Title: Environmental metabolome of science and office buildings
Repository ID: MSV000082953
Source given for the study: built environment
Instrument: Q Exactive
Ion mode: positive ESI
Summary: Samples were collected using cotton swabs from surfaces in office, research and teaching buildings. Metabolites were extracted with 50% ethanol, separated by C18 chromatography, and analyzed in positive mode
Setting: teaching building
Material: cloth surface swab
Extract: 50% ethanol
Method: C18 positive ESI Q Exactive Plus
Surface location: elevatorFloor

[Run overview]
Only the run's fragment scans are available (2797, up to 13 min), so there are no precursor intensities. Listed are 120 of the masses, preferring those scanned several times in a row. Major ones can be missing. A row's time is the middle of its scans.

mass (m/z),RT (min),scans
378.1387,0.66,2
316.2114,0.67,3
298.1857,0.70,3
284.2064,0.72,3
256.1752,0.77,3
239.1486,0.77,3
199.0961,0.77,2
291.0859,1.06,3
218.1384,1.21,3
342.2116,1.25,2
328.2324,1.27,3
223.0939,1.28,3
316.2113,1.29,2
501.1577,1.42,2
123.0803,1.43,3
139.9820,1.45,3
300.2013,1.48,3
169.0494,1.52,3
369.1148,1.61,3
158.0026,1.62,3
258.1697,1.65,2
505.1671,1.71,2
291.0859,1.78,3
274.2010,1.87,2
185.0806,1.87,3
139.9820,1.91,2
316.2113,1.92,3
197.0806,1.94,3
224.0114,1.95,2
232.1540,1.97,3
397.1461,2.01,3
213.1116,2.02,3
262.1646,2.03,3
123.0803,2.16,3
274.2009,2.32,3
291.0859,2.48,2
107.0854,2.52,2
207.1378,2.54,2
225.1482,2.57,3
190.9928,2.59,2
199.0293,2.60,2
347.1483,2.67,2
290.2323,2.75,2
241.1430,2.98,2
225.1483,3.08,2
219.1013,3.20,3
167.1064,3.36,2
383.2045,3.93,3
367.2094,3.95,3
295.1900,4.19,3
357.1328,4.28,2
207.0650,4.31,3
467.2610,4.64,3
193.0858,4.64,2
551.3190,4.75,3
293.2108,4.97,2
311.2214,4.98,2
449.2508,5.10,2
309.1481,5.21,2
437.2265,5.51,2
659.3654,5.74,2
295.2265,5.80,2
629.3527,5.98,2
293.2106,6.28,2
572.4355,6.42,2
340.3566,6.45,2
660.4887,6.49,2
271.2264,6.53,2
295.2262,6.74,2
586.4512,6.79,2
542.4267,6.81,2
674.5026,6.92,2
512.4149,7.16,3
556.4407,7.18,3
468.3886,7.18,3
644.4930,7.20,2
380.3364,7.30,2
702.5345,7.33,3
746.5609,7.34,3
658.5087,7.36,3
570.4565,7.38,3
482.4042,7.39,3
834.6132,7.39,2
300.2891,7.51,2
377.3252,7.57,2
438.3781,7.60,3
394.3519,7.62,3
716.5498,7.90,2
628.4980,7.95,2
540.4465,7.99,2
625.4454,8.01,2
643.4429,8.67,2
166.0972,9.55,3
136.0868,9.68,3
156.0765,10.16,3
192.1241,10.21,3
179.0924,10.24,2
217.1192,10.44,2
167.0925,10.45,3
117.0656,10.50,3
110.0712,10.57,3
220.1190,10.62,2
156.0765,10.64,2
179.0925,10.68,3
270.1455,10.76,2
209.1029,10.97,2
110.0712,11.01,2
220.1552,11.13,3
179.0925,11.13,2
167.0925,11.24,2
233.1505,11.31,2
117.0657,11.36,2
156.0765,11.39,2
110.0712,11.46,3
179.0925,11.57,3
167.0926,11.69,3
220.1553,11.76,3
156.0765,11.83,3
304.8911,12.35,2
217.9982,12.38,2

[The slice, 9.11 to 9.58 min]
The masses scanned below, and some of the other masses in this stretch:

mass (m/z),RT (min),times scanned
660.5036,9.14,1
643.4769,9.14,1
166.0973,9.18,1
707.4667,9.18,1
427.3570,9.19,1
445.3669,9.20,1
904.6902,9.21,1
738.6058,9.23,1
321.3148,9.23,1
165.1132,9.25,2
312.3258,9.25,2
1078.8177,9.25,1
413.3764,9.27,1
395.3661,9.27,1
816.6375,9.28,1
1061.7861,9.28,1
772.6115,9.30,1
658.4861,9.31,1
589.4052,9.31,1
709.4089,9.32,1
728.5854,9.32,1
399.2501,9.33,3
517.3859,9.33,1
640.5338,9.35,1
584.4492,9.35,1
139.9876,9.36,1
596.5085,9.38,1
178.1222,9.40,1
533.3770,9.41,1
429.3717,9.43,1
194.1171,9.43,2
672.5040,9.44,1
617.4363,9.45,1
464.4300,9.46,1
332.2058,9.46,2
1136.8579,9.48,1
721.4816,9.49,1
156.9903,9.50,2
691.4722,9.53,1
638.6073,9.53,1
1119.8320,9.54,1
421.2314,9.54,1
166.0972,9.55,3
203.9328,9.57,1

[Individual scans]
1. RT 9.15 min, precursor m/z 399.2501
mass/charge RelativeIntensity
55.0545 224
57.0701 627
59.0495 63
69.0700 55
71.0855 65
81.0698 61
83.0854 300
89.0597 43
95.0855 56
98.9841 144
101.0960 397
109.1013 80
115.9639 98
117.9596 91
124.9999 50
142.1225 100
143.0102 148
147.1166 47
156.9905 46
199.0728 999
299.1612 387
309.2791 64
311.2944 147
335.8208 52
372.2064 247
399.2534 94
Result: Likely Tri(butoxyethyl)phosphate, CCCCOCCOP(=O)(OCCOCCCC)OCCOCCCC (C18H39O7P, [M+H]+). Likely class: Organic phosphoric acids and derivatives.
Chance of each structure for C18H39O7P [M+H]+: Tri(butoxyethyl)phosphate, CCCCOCCOP(=O)(OCCOCCCC)OCCOCCCC (77%) | other (23%)
Peaks: 55.0545 C4H7+ | 57.0701 C4H9+ from *CCCC | 59.0495 C3H7O+ | 69.0700 C5H9+ | 71.0855 C5H11+ | 81.0698 C6H9+ | 83.0854 C6H11+ | 89.0597 C4H9O2+ | 95.0855 C7H11+ | 98.9841 H4O4P+ | 101.0960 C6H13O+ from *CCOCCCC | 109.1013 C8H13+ | 124.9999 C2H6O4P+ | 143.0102 C2H8O5P+ | 147.1166 C11H15+ | 199.0728 C6H16O5P+ | 299.1612 C12H28O6P+ from *OP(=O)(OCCOCCCC)OCCOCCCC | 399.2534 C18H40O7P+ precursor

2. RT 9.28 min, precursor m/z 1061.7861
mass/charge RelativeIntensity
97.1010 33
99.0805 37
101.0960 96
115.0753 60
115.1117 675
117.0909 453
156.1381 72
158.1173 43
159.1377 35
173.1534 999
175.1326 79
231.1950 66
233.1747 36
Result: Fragments with one fitting formula: 173.1534 C10H21O2+, 156.1381 C9H18NO+, 117.0909 C6H13O2+, 115.1117 C7H15O+, 115.0753 C6H11O2+, 101.0960 C6H13O+.

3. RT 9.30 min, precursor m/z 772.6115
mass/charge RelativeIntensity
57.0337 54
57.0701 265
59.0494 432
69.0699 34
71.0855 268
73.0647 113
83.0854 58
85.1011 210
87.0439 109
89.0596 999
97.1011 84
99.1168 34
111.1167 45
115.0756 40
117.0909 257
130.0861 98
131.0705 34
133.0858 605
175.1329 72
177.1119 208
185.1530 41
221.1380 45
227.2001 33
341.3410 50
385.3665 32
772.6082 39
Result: [M+NH4]+ of C40H82O12; a weak lead is CCCCCCCCCCCCCCCCCCOCCOCCOCCOCCOCCOCCOCCOCCOCCOCCOCCO or something close to it. Likely class: Organooxygen compounds.
Peaks: 57.0337 C3H5O+ | 57.0701 C4H9+ | 59.0494 C3H7O+ | 71.0855 C5H11+ | 73.0647 C4H9O+ | 83.0854 C6H11+ | 85.1011 C6H13+ | 87.0439 C4H7O2+ | 89.0596 C4H9O2+ | 97.1011 C7H13+ | 111.1167 C8H15+ | 115.0756 C6H11O2+ | 117.0909 C6H13O2+ | 133.0858 C6H13O3+ | 175.1329 C9H19O3+ | 177.1119 C8H17O4+ | 185.1530 C11H21O2+ | 221.1380 C10H21O5+ | 341.3410 C22H45O2+ | 772.6082 C40H86NO12+ precursor

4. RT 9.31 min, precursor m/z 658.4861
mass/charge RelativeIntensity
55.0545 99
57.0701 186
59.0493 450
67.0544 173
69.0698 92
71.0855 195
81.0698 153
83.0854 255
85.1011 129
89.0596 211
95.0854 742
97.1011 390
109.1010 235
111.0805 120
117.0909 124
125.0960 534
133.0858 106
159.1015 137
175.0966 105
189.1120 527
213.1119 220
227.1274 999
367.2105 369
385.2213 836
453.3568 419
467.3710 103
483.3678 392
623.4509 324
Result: Best ion formula, uncertain: C36H68NO9+.
Peaks: 55.0545 C4H7+ | 57.0701 C4H9+ | 59.0493 C3H7O+ | 67.0544 C5H7+ | 69.0698 C5H9+ | 71.0855 C5H11+ | 81.0698 C6H9+ | 83.0854 C6H11+ | 85.1011 C6H13+ | 95.0854 C7H11+ | 97.1011 C7H13+ | 109.1010 C8H13+ | 111.0805 C7H11O+ | 117.0909 C6H13O2+ | 125.0960 C8H13O+ | 159.1015 C8H15O3+ | 175.0966 C8H15O4+ | 189.1120 C9H17O4+ | 213.1119 C11H17O4+ | 227.1274 C12H19O4+ | 385.2213 C20H33O7+ | 453.3568 C27H49O5+ | 467.3710 C28H51O5+ loss of C8H17NO4 | 483.3678 C28H51O6+ loss of C8H17NO3 | 623.4509 C36H63O8+ loss of H2O + NH3

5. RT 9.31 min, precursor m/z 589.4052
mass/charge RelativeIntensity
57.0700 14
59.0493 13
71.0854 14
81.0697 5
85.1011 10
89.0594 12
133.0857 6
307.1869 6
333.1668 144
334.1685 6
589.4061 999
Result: Ranked ion formulas (unconfirmed): C33H58NaO7+ 0.26. Fragments with one fitting formula: 89.0594 C4H9O2+, 85.1011 C6H13+, 71.0854 C5H11+, 59.0493 C3H7O+, 57.0700 C4H9+.

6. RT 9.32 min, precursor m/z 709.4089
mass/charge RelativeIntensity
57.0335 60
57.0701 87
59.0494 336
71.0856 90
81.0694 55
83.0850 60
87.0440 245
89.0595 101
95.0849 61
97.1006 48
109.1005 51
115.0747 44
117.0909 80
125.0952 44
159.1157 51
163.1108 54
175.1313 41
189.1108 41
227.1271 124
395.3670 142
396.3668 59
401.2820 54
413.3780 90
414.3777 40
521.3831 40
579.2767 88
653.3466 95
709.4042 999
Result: Precursor loses C4H8 to 653.3466. Fragments with one fitting formula: 117.0909 C6H13O2+, 115.0747 C6H11O2+, 109.1005 C8H13+, 97.1006 C7H13+, 95.0849 C7H11+, 89.0595 C4H9O2+, 87.0440 C4H7O2+, 83.0850 C6H11+, 81.0694 C6H9+, 71.0856 C5H11+, 59.0494 C3H7O+, 57.0701 C4H9+, 57.0335 C3H5O+. Commonly read as 89.0595 (polyethylene glycol unit), though other structures fit.

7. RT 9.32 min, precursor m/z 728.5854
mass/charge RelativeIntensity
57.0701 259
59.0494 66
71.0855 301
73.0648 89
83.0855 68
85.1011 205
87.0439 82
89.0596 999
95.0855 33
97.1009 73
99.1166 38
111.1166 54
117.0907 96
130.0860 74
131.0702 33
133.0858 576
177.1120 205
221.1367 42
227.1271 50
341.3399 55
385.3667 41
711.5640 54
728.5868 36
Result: [M+NH4]+ of C38H78O11; a weak lead is CCCCCCCCCCCCCCCCCCOCCOCCOCCOCCOCCOCCOCCOCCOCCOCCO or something close to it. Likely class: Organooxygen compounds.
Peaks: 57.0701 C4H9+ | 59.0494 C3H7O+ | 71.0855 C5H11+ | 73.0648 C4H9O+ | 83.0855 C6H11+ | 85.1011 C6H13+ | 87.0439 C4H7O2+ | 97.1009 C7H13+ | 111.1166 C8H15+ | 117.0907 C6H13O2+ | 227.1271 C12H19O4+ | 341.3399 C22H45O2+ | 385.3667 C24H49O3+ | 728.5868 C38H82NO11+ precursor

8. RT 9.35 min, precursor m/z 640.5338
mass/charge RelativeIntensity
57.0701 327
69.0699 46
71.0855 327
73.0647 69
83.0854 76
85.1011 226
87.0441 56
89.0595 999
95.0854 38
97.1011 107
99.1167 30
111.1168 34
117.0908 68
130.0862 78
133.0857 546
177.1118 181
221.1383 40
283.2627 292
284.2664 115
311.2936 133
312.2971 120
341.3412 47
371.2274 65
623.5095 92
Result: [M+NH4]+ of C34H70O9; a weak lead is CCCCCCCCCCCCCCCCCCOCCOCCOCCOCCOCCOCCOCCOCCO or something close to it. Likely class: Organooxygen compounds.
Peaks: 57.0701 C4H9+ | 69.0699 C5H9+ | 71.0855 C5H11+ | 73.0647 C4H9O+ | 83.0854 C6H11+ | 85.1011 C6H13+ | 87.0441 C4H7O2+ | 97.1011 C7H13+ | 117.0908 C6H13O2+ | 283.2627 C18H35O2+ | 311.2936 C20H39O2+ | 341.3412 C22H45O2+ | 371.2274 C16H35O9+ | 623.5095 C34H71O9+ loss of NH3

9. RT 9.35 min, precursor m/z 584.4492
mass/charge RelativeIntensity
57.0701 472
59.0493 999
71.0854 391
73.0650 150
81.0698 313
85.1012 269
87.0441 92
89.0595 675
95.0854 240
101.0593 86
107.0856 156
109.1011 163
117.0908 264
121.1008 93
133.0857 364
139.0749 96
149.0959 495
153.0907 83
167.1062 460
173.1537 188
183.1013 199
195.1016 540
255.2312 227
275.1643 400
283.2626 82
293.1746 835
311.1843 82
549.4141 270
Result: Ion C33H62NO7+, likely [M+NH4]+ of C33H58O7; structure open. A better scan would help confirm this.
Peaks: 57.0701 C4H9+ | 59.0493 C3H7O+ | 71.0854 C5H11+ | 73.0650 C4H9O+ | 81.0698 C6H9+ | 85.1012 C6H13+ | 87.0441 C4H7O2+ | 95.0854 C7H11+ | 101.0593 C5H9O2+ | 107.0856 C8H11+ | 109.1011 C8H13+ | 117.0908 C6H13O2+ | 121.1008 C9H13+ | 139.0749 C8H11O2+ | 149.0959 C10H13O+ | 153.0907 C9H13O2+ | 167.1062 C10H15O2+ | 173.1537 C10H21O2+ | 183.1013 C10H15O3+ | 195.1016 C11H15O3+ | 255.2312 C16H31O2+ | 275.1643 C17H23O3+ | 283.2626 C18H35O2+ | 293.1746 C17H25O4+ | 311.1843 C17H27O5+ | 549.4141 C33H57O6+ loss of H2O + NH3

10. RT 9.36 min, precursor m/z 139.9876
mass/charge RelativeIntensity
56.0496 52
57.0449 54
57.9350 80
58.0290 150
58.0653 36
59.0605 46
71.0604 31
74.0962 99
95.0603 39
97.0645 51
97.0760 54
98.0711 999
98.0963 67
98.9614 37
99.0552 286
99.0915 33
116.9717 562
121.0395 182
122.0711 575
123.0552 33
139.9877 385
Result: No confident match or formula.

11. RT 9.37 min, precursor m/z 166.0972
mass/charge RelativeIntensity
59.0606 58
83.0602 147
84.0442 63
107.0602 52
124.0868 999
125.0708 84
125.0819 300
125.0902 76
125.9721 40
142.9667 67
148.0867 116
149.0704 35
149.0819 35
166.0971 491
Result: Ion C8H12N3O+, likely [M+H]+ of C8H11N3O; structure open.
Chance of each structure for C8H11N3O [M+H]+: N-(2,5-dimethylpyrimidin-4-yl)acetamide, CC(=O)Nc1nc(C)ncc1C (in silico) (9%) | CC(=O)Nc1cnc(C)nc1C (in silico) (4%) | CC(=O)Nc1nc(C)cnc1C (in silico) (4%) | other (83%)
Peaks: 59.0606 C2H7N2+ loss of C6H5NO | 83.0602 C4H7N2+ loss of C4H5NO | 84.0442 C4H6NO+ loss of C4H6N2 | 107.0602 C6H7N2+ loss of C2H5NO | 124.0868 C6H10N3+ loss of C2H2O | 125.0708 C6H9N2O+ loss of C2H3N | 148.0867 C8H10N3+ loss of H2O | 166.0971 C8H12N3O+ precursor

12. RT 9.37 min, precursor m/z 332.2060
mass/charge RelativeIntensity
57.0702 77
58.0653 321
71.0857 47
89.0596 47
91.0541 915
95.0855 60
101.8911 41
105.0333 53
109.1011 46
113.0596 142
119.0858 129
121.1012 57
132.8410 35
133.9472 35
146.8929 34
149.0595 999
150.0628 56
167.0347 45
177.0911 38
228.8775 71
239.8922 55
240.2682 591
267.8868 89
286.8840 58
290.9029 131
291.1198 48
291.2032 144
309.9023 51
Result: Best ion formula, uncertain: C16H30NO6+. The call may need more than this one scan.
Peaks: 57.0702 C4H9+ | 58.0653 C3H8N+ | 71.0857 C5H11+ | 89.0596 C4H9O2+ | 91.0541 C7H7+ | 95.0855 C7H11+ | 105.0333 C7H5O+ | 109.1011 C8H13+ | 113.0596 C6H9O2+ | 119.0858 C9H11+ | 121.1012 C9H13+ | 149.0595 C9H9O2+

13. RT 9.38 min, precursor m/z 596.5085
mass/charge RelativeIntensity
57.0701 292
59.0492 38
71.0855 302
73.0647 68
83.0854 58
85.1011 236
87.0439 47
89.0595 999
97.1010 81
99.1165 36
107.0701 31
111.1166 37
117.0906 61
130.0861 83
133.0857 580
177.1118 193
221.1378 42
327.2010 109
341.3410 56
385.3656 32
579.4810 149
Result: [M+NH4]+ of C32H66O8; a weak lead is CCCCCCCCCCCCCCCCCCOCCOCCOCCOCCOCCOCCOCCO or something close to it. Likely class: Organooxygen compounds.
Peaks: 57.0701 C4H9+ | 71.0855 C5H11+ | 73.0647 C4H9O+ | 83.0854 C6H11+ | 85.1011 C6H13+ | 87.0439 C4H7O2+ | 97.1010 C7H13+ | 117.0906 C6H13O2+ | 327.2010 C14H31O8+ | 579.4810 C32H67O8+ loss of NH3

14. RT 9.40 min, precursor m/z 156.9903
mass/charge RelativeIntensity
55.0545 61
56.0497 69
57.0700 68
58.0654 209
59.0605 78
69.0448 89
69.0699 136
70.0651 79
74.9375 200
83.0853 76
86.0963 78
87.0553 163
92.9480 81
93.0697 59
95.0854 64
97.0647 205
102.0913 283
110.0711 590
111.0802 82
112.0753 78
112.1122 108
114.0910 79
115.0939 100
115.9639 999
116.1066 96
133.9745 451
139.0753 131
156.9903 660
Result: Likely inorganic or metal-containing ion. A better scan would help confirm this.

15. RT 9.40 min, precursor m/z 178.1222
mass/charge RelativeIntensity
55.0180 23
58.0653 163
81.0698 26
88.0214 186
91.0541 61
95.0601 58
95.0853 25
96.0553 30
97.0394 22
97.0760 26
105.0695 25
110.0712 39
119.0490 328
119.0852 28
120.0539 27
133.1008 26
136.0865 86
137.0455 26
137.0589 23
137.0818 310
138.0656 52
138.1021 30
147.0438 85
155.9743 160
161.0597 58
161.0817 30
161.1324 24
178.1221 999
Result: Ion C11H16NO+, likely [M]+ of C11H16NO; structure open.

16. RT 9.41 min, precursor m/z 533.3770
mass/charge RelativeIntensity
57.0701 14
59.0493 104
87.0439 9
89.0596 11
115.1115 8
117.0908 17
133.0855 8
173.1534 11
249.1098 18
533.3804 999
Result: Fragments with one fitting formula: 173.1534 C10H21O2+, 133.0855 C6H13O3+, 117.0908 C6H13O2+, 115.1115 C7H15O+, 89.0596 C4H9O2+, 87.0439 C4H7O2+, 59.0493 C3H7O+, 57.0701 C4H9+.

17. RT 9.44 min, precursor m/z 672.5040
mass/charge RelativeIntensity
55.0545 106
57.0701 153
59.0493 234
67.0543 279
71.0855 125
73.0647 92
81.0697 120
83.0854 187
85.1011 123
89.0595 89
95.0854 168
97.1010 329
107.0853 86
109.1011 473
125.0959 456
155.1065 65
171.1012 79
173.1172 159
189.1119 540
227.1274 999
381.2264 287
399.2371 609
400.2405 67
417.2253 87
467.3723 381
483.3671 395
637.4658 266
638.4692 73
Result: Best ion formula, uncertain: C37H70NO9+.
Peaks: 55.0545 C4H7+ | 57.0701 C4H9+ | 59.0493 C3H7O+ | 67.0543 C5H7+ | 71.0855 C5H11+ | 73.0647 C4H9O+ | 81.0697 C6H9+ | 83.0854 C6H11+ | 85.1011 C6H13+ | 95.0854 C7H11+ | 97.1010 C7H13+ | 107.0853 C8H11+ | 109.1011 C8H13+ | 125.0959 C8H13O+ | 155.1065 C9H15O2+ | 171.1012 C9H15O3+ | 173.1172 C9H17O3+ | 189.1119 C9H17O4+ | 227.1274 C12H19O4+ | 399.2371 C21H35O7+ | 467.3723 C28H51O5+ | 483.3671 C28H51O6+ loss of C9H19NO3 | 637.4658 C37H65O8+ loss of H2O + NH3

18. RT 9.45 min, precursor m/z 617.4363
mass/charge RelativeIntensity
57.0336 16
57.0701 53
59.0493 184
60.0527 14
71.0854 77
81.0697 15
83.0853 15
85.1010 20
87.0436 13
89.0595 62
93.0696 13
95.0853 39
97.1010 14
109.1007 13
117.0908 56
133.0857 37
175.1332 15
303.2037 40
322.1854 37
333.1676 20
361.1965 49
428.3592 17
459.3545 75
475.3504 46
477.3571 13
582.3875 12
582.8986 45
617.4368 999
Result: Comes out with scan 13, and the two masses fit one molecule, C32H66O8, as [M+NH4]+ there and [M+K]+ here. From this scan alone: Ranked ion formulas (unconfirmed): C32H61N2O9+ 0.10. Fragments with one fitting formula: 133.0857 C6H13O3+, 117.0908 C6H13O2+, 109.1007 C8H13+, 97.1010 C7H13+, 95.0853 C7H11+, 93.0696 C7H9+, 89.0595 C4H9O2+, 87.0436 C4H7O2+, 85.1010 C6H13+, 83.0853 C6H11+, 81.0697 C6H9+, 71.0854 C5H11+, 59.0493 C3H7O+, 57.0701 C4H9+, 57.0336 C3H5O+. Commonly read as 133.0857 (polyethylene glycol unit), 89.0595 (polyethylene glycol unit), though other structures fit.

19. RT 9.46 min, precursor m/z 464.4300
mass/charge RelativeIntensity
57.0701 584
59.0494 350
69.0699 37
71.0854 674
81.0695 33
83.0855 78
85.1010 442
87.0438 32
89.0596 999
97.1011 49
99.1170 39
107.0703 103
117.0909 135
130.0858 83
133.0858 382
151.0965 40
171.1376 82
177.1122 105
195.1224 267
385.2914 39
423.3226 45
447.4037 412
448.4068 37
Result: [M+NH4]+ of C26H54O5; a weak lead is 2-[2-[2-(2-octadecoxyethoxy)ethoxy]ethoxy]ethanol, CCCCCCCCCCCCCCCCCCOCCOCCOCCOCCO or something close to it. Likely class: Organooxygen compounds.
Chance of each structure for C26H54O5 [M+NH4]+: 2-[2-[2-(2-octadecoxyethoxy)ethoxy]ethoxy]ethanol, CCCCCCCCCCCCCCCCCCOCCOCCOCCOCCO (42%) | other (58%)
Peaks: 57.0701 C4H9+ | 59.0494 C3H7O+ | 71.0854 C5H11+ | 83.0855 C6H11+ | 85.1010 C6H13+ | 97.1011 C7H13+ | 107.0703 C4H11O3+ | 117.0909 C6H13O2+ | 151.0965 C6H15O4+ | 171.1376 C10H19O2+ | 195.1224 C8H19O5+ | 447.4037 C26H55O5+ loss of NH3

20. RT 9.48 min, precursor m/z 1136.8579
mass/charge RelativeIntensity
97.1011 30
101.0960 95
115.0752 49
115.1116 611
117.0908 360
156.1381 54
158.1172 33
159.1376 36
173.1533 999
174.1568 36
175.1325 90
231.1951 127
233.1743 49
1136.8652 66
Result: Fragments with one fitting formula: 173.1533 C10H21O2+, 156.1381 C9H18NO+, 117.0908 C6H13O2+, 115.1116 C7H15O+, 101.0960 C6H13O+.

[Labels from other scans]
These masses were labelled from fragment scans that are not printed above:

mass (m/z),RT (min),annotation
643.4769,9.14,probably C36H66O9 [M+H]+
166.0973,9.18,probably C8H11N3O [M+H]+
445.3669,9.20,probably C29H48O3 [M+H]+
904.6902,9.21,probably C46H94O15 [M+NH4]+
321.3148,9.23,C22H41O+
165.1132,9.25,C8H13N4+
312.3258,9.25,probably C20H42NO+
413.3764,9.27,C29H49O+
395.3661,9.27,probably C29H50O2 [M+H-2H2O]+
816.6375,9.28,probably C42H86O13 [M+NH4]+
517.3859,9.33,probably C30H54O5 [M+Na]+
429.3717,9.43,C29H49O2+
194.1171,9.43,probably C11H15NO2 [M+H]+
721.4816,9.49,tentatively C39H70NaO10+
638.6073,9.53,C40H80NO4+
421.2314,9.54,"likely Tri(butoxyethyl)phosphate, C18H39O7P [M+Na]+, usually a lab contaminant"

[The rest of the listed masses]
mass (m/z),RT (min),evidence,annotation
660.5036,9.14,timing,probably [M+NH4]+ of the molecule that gives 643.4769 (C36H66O9)
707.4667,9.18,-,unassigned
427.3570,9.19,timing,probably [M+H-H2O]+ of the molecule that gives 445.3669 (C29H48O3)
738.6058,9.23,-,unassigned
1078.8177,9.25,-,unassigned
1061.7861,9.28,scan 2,unassigned
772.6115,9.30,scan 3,"tentatively CCCCCCCCCCCCCCCCCCOCCOCCOCCOCCOCCOCCOCCOCCOCCOCCOCCO or an isomer, C40H82O12 [M+NH4]+, usually a lab contaminant"
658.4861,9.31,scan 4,tentatively C36H68NO9+
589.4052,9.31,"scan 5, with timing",probably [M+Na]+ of the molecule that gives 584.4492 (C33H58O7)
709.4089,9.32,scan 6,unassigned
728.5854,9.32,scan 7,"tentatively CCCCCCCCCCCCCCCCCCOCCOCCOCCOCCOCCOCCOCCOCCOCCOCCO or an isomer, C38H78O11 [M+NH4]+, usually a lab contaminant"
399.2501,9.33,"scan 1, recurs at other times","likely Tri(butoxyethyl)phosphate, C18H39O7P [M+H]+, usually a lab contaminant (perhaps background, or a peak's tail)"
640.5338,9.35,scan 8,"tentatively CCCCCCCCCCCCCCCCCCOCCOCCOCCOCCOCCOCCOCCOCCO or an isomer, C34H70O9 [M+NH4]+, usually a lab contaminant"
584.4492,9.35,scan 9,probably C33H58O7 [M+NH4]+
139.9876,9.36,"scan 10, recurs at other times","unassigned (perhaps background, or a peak's tail)"
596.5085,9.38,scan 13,"tentatively CCCCCCCCCCCCCCCCCCOCCOCCOCCOCCOCCOCCOCCO or an isomer, C32H66O8 [M+NH4]+, usually a lab contaminant"
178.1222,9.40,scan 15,probably C11H16NO [M]+
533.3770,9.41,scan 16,unassigned
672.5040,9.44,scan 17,tentatively C37H70NO9+
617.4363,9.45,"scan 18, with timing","probably [M+K]+ of the molecule that gives 596.5085 (tentatively CCCCCCCCCCCCCCCCCCOCCOCCOCCOCCOCCOCCOCCO or an isomer), usually a lab contaminant"
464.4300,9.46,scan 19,"tentatively 2-[2-[2-(2-octadecoxyethoxy)ethoxy]ethoxy]ethanol or an isomer, C26H54O5 [M+NH4]+, usually a lab contaminant"
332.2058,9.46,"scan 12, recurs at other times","tentatively C16H30NO6+ (perhaps background, or a peak's tail)"
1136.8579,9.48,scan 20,unassigned
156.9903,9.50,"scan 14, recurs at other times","probably an inorganic or metal-containing ion (perhaps background, or a peak's tail)"
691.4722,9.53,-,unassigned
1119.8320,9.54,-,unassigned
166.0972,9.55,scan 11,probably C8H11N3O [M+H]+
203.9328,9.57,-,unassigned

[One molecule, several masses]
- At 9.14 min, 2 masses probably come from one molecule, C36H66O9: 643.4769 [M+H]+ and 660.5036 [M+NH4]+.
- At 9.20 min, 2 masses probably come from one molecule, C29H48O3: 445.3669 [M+H]+ and 427.3570 [M+H-H2O]+.
- At 9.35 min, 2 masses probably come from one molecule, C33H58O7: 584.4492 [M+NH4]+ and 589.4052 [M+Na]+.
- At 9.38 min, 2 masses probably come from one molecule, tentatively CCCCCCCCCCCCCCCCCCOCCOCCOCCOCCOCCOCCOCCO or an isomer (C32H66O8), usually a lab contaminant: 596.5085 [M+NH4]+ and 617.4363 [M+K]+.